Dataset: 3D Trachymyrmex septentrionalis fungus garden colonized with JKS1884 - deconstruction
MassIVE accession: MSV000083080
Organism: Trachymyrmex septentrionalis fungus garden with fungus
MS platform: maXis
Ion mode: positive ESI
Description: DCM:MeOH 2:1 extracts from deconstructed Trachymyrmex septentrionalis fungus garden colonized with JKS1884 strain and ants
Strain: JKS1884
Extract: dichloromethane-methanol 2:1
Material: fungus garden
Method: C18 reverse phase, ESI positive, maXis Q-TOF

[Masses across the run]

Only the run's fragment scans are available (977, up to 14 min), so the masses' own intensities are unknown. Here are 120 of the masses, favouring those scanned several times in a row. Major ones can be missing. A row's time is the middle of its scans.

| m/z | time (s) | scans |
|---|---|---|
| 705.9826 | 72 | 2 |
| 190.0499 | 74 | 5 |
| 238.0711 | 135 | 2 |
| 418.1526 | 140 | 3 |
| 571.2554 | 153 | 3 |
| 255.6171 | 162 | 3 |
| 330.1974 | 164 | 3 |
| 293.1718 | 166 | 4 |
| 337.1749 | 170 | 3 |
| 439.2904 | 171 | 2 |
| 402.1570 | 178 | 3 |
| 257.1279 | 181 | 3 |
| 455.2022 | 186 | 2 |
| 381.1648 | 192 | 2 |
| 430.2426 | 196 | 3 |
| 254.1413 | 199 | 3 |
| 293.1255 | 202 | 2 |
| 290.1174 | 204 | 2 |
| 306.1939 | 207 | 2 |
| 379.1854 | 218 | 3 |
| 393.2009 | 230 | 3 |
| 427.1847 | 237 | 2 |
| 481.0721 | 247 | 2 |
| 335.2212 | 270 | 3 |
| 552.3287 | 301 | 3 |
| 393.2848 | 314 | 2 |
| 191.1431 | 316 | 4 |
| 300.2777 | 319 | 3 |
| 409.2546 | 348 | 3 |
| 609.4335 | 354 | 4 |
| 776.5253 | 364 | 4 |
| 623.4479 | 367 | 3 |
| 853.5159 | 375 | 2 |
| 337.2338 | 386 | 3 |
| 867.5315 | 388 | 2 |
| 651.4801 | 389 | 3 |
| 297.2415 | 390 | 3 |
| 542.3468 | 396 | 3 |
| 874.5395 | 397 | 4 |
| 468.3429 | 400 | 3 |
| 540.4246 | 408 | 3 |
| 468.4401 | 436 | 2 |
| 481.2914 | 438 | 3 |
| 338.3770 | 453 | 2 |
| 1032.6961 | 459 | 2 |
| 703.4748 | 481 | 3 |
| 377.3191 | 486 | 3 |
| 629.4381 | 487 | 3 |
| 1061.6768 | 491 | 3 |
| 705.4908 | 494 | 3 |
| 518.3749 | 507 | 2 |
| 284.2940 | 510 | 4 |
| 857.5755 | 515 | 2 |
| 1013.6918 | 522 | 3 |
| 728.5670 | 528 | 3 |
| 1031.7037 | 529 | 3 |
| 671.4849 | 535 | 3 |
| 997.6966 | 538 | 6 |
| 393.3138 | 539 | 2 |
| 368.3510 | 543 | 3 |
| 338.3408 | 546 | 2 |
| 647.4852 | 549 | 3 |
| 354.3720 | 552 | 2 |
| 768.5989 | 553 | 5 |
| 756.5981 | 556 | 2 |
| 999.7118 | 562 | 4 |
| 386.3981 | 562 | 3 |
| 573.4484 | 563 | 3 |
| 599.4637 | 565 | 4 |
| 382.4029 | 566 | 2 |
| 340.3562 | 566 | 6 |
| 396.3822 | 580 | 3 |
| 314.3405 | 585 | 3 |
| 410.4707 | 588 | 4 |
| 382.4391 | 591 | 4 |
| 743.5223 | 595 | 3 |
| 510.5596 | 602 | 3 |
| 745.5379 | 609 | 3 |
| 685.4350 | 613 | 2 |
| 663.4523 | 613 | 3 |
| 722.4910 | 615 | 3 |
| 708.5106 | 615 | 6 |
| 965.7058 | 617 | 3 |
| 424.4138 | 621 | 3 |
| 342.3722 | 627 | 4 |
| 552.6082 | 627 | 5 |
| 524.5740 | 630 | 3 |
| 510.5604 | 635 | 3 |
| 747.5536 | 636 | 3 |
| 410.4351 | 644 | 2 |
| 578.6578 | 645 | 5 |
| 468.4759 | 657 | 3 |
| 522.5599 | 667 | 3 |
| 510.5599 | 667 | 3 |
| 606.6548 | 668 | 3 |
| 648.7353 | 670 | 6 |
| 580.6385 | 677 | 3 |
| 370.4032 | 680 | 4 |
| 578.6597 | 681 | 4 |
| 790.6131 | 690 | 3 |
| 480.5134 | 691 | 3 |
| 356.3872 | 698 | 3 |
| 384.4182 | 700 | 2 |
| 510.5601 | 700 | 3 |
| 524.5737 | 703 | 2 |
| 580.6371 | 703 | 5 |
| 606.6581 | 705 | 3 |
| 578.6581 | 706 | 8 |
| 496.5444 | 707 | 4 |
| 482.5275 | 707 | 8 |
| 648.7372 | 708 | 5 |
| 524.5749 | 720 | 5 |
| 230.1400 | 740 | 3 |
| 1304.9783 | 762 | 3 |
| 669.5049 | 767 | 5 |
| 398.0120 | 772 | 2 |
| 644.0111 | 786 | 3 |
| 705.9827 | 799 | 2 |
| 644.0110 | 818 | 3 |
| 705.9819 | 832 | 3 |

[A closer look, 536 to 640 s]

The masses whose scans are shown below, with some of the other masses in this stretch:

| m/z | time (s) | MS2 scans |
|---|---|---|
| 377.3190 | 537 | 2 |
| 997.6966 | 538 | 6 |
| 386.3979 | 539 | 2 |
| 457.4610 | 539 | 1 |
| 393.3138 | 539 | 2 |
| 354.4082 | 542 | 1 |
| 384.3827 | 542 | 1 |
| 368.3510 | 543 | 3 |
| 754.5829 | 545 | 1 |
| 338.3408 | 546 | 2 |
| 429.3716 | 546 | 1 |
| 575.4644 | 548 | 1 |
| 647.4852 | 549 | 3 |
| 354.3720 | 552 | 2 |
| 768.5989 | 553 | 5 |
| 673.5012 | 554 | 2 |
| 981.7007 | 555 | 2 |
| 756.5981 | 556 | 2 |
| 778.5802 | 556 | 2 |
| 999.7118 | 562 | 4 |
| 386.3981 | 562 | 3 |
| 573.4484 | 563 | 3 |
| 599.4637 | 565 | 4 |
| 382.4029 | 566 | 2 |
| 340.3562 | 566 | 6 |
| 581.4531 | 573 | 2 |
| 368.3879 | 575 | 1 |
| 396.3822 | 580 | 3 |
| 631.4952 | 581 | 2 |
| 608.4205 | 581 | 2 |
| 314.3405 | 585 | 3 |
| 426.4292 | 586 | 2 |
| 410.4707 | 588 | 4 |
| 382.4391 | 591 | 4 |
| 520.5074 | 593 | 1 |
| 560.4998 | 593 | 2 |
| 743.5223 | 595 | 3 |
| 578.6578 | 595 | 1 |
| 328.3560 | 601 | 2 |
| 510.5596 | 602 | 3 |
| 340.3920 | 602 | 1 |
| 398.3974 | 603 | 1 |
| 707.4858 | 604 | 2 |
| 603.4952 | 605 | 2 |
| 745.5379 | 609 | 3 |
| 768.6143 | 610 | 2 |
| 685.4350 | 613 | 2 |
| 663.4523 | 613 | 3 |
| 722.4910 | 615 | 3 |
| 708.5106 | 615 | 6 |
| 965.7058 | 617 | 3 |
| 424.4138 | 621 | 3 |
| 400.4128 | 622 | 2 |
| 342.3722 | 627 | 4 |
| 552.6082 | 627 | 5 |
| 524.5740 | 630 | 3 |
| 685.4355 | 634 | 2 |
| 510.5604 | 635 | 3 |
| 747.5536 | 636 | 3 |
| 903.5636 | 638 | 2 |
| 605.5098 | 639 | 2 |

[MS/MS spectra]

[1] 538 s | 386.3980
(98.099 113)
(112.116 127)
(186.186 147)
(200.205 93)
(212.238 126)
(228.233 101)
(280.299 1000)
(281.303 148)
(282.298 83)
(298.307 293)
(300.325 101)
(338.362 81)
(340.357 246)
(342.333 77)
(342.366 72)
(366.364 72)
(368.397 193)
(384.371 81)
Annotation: Losses from the precursor: C2H6O to 340.357. Ion formula probably C24H52NO2+. Much of the strong signal is not assigned to this ion.

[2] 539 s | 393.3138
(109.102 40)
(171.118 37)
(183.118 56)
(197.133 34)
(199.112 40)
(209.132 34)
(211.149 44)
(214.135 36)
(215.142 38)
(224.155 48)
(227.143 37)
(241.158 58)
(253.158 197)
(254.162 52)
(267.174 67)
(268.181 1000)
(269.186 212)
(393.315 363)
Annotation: Ion formula probably C28H41O+. This scan alone may not settle the call.
Possible structures (probability):
1alpha,25-dihydroxyvitamin D2, C=C1C(=CC=C2CCCC3(C)C2CCC3C(C)C=CC(C)C(C)(C)O)CC(O)CC1O as [M+H-2H2O]+ (0.14)
ergosta-7,9(11),22-trien-3beta,5beta,6beta-triol, CC(C)C(C)C=CC(C)C1CCC2C3=CC(O)C4(O)CC(O)CCC4(C)C3=CCC21C as [M+H-2H2O]+ (0.04)
C=C(C=CC(C)C1CCC2C3=CC=C4CCCCC4(C)C3CCC21C)C(C)C=O as [M+H]+ (0.03)
other (0.79)

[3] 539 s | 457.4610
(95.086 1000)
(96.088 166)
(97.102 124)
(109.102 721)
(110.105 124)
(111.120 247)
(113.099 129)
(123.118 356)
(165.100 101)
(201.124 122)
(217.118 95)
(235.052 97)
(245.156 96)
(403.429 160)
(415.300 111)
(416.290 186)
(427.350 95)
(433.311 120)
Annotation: Fragment formulas: 109.102 C8H13+, 95.086 C7H11+. Ion formula probably C29H61O3+.
Possible structures for C29H60O3 [M+H]+ (probability):
nonacosane-7,9,10-triol, CCCCCCCCCCCCCCCCCCCC(O)C(O)CC(O)CCCCCC (0.04)
nonacosane-7,8,10-triol, CCCCCCCCCCCCCCCCCCCC(O)CC(O)C(O)CCCCCC (0.03)
nonacosane-10,12,15-triol, CCCCCCCCCCCCCCC(O)CCC(O)CC(O)CCCCCCCCC (0.03)
other (0.90)

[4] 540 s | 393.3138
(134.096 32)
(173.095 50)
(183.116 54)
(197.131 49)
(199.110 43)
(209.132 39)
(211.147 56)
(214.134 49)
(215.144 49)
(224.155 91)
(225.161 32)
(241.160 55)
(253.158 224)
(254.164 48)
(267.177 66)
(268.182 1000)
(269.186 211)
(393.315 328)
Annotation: Ion formula probably C28H41O+. This scan alone may not settle the call.
Possible structures (probability):
1alpha,25-dihydroxyvitamin D2, C=C1C(=CC=C2CCCC3(C)C2CCC3C(C)C=CC(C)C(C)(C)O)CC(O)CC1O as [M+H-2H2O]+ (0.16)
ergosta-7,9(11),22-trien-3beta,5beta,6beta-triol, CC(C)C(C)C=CC(C)C1CCC2C3=CC(O)C4(O)CC(O)CCC4(C)C3=CCC21C as [M+H-2H2O]+ (0.05)
C=C(C=CC(C)C1CCC2C3=CC=C4CCCCC4(C)C3CCC21C)C(C)C=O as [M+H]+ (0.04)
other (0.75)

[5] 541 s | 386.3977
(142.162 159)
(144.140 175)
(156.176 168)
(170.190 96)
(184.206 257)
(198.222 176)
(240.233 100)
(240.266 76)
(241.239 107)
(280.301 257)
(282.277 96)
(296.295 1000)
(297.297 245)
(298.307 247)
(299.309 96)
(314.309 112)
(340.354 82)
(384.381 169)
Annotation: Ion formula probably C24H52NO2+. This scan alone may not settle the call. Much of the strong signal is not assigned to this ion.

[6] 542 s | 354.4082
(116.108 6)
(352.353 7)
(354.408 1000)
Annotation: Ion formula probably C24H52N+. This scan alone may not settle the call.

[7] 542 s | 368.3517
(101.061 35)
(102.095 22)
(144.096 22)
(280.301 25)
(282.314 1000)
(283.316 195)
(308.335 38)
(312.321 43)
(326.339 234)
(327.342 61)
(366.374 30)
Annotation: Ion formula probably C23H46NO2+. This scan alone may not settle the call.

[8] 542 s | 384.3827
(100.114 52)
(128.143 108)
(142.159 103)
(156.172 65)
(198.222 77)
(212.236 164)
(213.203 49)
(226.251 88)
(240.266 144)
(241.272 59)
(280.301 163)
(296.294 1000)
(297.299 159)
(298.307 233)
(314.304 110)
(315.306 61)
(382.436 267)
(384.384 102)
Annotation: C24H50NO2+; most likely C24H49NO2 as [M+H]+. No structure assigned. This scan alone may not settle the call.

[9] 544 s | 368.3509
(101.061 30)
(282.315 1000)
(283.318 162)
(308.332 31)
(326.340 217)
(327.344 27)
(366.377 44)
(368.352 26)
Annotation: Ion formula probably C23H46NO2+. This scan alone may not settle the call.

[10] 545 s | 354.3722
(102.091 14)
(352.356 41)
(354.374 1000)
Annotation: Ion formula probably C23H48NO+.

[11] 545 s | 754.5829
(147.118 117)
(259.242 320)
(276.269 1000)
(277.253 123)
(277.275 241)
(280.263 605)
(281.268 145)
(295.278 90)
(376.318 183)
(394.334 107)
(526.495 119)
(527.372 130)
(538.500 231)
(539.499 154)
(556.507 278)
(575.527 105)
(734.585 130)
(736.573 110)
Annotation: Losses from the precursor: H2O to 736.573. C43H80NO9+; most likely C43H79NO9 as [M+H]+. No structure assigned.

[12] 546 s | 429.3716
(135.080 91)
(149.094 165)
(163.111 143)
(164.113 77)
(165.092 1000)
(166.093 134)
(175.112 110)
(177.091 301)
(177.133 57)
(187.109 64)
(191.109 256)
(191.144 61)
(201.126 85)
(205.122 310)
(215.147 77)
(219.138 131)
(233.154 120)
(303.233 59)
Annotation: C29H49O2+; most likely C29H48O2 as [M+H]+. No structure assigned.

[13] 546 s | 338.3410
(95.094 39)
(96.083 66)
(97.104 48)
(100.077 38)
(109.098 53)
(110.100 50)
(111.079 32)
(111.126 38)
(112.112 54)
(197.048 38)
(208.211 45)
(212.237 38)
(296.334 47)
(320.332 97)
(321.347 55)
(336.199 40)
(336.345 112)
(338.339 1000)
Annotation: Losses from the precursor: H2O to 320.332. By mass alone: 112.112 C7H14N+.

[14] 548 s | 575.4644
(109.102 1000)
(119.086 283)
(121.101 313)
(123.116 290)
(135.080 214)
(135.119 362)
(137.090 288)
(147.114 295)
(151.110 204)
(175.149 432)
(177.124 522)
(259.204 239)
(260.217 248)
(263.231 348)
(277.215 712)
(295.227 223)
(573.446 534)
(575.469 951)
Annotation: Ion formula probably C36H63O5+.

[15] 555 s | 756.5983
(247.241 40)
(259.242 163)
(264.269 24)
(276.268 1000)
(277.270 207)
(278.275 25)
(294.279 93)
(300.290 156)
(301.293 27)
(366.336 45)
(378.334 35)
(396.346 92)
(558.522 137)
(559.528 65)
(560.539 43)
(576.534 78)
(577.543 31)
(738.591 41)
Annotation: C43H82NO9+; most likely C43H81NO9 as [M+H]+. No structure assigned.

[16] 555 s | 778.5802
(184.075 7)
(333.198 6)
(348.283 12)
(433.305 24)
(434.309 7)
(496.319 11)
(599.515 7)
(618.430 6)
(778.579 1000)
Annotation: Comes out with scan 15, and together they fit one molecule, C43H81NO9, as [M+H]+ there and [M+Na]+ here. Tentatively the lipid HexCer 37:2;O3 (C43H81NO9, [M+Na]+). This scan alone may not settle the call.

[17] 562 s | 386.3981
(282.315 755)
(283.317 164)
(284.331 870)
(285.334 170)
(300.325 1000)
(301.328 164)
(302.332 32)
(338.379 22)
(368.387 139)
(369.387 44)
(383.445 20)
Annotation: Fragment formulas: 300.325 C19H42NO+, 284.331 C19H42N+. C24H52NO2+; most likely C24H51NO2 as [M+H]+. No structure assigned.

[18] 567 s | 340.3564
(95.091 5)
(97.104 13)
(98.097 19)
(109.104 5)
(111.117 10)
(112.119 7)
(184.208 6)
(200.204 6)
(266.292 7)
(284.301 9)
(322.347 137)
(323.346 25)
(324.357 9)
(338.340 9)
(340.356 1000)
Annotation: C22H46NO+; most likely C22H45NO as [M+H]+. No structure assigned.
Possible structures for C22H45NO [M+H]+ (probability):
2-[[(Z)-icos-11-enyl]amino]ethanol, CCCCCCCCC=CCCCCCCCCCCNCCO (0.28)
3-(nonadec-1-enylamino)propan-1-ol, CCCCCCCCCCCCCCCCCC=CNCCCO (0.06)
CCCCCCCCCCCCCCCCC1CCC(O)C(C)N1 (in silico) (0.03)
other (0.63)

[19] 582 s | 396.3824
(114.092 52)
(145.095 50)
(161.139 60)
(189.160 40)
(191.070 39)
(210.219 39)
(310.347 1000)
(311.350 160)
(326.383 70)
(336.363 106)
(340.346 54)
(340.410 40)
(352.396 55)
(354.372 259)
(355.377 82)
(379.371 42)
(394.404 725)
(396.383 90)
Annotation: Ion formula C25H50NO2+; adduct and structure open.

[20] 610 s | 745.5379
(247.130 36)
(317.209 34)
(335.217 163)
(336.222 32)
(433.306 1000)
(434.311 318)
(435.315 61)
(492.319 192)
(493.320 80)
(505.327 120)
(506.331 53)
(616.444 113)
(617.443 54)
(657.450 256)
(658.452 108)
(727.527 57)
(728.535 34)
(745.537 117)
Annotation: Formula only (level 4): C42H65FN10O, [M+H]+.

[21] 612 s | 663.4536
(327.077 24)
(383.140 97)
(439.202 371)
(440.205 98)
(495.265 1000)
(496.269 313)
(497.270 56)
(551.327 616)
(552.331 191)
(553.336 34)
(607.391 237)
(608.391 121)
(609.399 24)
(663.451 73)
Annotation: [M+H]+, C42H63O4P, CC(C)(C)c1ccc(OP(=O)(Oc2ccc(C(C)(C)C)cc2C(C)(C)C)Oc2ccc(C(C)(C)C)cc2C(C)(C)C)c(C(C)(C)C)c1, Tris(2,4-di-tert-butylphenyl)phosphate [level 2] Stereochemistry is not determined.

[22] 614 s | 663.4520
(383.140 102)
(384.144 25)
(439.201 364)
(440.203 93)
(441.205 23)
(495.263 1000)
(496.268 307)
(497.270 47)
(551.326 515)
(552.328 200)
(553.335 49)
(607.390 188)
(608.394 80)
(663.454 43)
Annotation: Neutral losses: C4H8 (butene) to 607.390. Putatively Tris(2,4-di-tert-butylphenyl)phosphate (C42H63O4P, [M+H]+): CC(C)(C)c1ccc(OP(=O)(Oc2ccc(C(C)(C)C)cc2C(C)(C)C)Oc2ccc(C(C)(C)C)cc2C(C)(C)C)c(C(C)(C)C)c1

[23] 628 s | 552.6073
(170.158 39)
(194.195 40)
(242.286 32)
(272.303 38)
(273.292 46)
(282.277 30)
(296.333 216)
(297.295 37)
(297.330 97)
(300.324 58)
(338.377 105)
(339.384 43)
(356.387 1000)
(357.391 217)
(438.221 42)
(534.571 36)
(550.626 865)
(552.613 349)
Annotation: Ion formula probably C37H78NO+.

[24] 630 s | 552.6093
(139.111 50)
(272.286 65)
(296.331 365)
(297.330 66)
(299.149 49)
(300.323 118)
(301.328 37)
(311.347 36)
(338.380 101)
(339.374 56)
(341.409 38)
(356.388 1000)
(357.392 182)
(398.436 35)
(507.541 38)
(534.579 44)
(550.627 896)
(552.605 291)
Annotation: Fragments: 356.388 C23H50NO+, 296.331 C20H42N+. Ion formula probably C37H78NO+.

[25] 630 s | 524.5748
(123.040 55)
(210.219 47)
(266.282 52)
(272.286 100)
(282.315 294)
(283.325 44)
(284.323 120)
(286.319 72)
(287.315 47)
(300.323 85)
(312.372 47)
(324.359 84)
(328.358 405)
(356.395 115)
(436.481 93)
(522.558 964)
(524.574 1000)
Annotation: Ion formula probably C35H74NO+.

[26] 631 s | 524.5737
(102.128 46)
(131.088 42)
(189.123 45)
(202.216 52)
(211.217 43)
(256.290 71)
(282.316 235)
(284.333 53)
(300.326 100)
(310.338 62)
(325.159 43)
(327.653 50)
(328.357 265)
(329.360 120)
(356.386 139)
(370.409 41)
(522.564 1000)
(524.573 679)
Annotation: Ranked ion formulas (unconfirmed): C35H74NO+, score 0.60. Top candidate: [M+H]+ of C35H73NO.

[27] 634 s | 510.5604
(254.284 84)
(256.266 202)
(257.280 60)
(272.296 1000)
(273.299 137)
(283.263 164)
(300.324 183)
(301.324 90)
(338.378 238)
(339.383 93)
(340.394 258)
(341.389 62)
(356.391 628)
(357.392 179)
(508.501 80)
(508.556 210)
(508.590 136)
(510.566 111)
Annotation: Ion formula C34H72NO+; adduct and structure open. This scan alone may not settle the call.

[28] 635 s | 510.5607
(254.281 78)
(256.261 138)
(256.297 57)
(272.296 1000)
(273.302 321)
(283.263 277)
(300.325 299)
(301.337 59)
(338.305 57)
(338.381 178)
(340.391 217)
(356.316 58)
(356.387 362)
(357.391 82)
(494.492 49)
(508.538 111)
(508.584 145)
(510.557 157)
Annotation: Ion formula C34H72NO+; adduct and structure open.

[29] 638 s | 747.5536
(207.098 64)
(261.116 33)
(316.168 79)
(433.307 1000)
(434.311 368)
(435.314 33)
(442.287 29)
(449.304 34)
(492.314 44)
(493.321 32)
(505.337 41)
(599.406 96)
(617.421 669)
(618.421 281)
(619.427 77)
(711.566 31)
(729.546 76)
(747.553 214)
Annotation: Assigned ions: 729.546 C42H66FN10+, 617.421 C34H50FN10+, 492.314 C29H39FN5O+, 316.168 C15H19FN7+. Ion C42H68FN10O+; neutral C42H67FN10O, RDBE 14; structure open.

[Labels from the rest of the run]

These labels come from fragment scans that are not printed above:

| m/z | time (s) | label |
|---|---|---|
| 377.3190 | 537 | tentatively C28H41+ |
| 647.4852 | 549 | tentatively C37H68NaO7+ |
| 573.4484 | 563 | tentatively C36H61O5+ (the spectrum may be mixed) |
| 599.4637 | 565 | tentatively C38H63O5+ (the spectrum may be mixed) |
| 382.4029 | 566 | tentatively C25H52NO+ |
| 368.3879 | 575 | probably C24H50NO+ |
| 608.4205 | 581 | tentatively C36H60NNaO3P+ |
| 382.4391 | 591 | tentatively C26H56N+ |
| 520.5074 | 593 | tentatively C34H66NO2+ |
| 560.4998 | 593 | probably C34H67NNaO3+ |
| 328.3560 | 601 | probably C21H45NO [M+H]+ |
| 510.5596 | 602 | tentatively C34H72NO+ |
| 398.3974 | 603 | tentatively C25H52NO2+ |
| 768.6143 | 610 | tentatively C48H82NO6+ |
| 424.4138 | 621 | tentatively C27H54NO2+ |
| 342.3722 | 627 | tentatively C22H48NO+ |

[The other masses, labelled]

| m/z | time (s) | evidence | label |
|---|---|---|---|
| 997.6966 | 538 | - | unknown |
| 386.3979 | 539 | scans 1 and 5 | tentatively C24H52NO2+ (the spectrum may be mixed) |
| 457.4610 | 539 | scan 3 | tentatively C29H61O3+ |
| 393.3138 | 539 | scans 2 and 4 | tentatively C28H41O+ |
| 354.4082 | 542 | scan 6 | tentatively C24H52N+ |
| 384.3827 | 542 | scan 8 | probably C24H49NO2 [M+H]+ |
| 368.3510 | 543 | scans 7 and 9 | tentatively C23H46NO2+ |
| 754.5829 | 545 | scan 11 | probably C43H79NO9 [M+H]+ |
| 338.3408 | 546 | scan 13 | unknown |
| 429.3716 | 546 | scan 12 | probably C29H48O2 [M+H]+ |
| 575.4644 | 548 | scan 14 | tentatively C36H63O5+ |
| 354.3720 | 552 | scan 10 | tentatively C23H48NO+ |
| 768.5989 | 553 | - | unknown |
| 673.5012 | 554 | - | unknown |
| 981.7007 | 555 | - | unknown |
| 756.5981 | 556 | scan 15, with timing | probably [M+H]+ of the molecule that gives 778.5802 (tentatively HexCer 37:2;O3) |
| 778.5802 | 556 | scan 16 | tentatively HexCer 37:2;O3, C43H81NO9 [M+Na]+ |
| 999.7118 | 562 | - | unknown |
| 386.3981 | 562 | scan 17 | probably C24H51NO2 [M+H]+ |
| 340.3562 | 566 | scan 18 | probably C22H45NO [M+H]+ |
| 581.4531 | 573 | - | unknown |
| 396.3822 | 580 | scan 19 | C25H50NO2+ |
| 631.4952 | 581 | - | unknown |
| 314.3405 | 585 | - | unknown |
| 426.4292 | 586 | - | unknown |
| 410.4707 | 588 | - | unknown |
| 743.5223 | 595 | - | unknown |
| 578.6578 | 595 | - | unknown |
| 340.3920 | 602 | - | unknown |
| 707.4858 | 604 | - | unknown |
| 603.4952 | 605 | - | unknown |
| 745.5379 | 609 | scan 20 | probably C42H65FN10O [M+H]+ |
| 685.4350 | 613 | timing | probably [M+Na]+ of the molecule that gives 663.4523 (putatively Tris(2,4-di-tert-butylphenyl)phosphate), usually a lab contaminant |
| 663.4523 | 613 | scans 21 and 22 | putatively Tris(2,4-di-tert-butylphenyl)phosphate, C42H63O4P [M+H]+, usually a lab contaminant |
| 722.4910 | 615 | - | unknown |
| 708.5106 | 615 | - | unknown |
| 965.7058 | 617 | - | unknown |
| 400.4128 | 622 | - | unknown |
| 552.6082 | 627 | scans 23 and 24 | tentatively C37H78NO+ |
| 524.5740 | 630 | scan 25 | tentatively C35H74NO+ |
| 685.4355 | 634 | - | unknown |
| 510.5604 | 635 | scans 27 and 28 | probably C34H72NO+ |
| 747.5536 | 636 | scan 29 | C42H68FN10O+ |
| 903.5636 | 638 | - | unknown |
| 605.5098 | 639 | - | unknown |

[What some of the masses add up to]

- At 556 s, 2 masses probably come from one molecule, tentatively HexCer 37:2;O3 (C43H81NO9): 778.5802 [M+Na]+ and 756.5981 [M+H]+.
- At 613 s, 2 masses probably come from one molecule, putatively Tris(2,4-di-tert-butylphenyl)phosphate (C42H63O4P), usually a lab contaminant: 663.4523 [M+H]+ and 685.4350 [M+Na]+.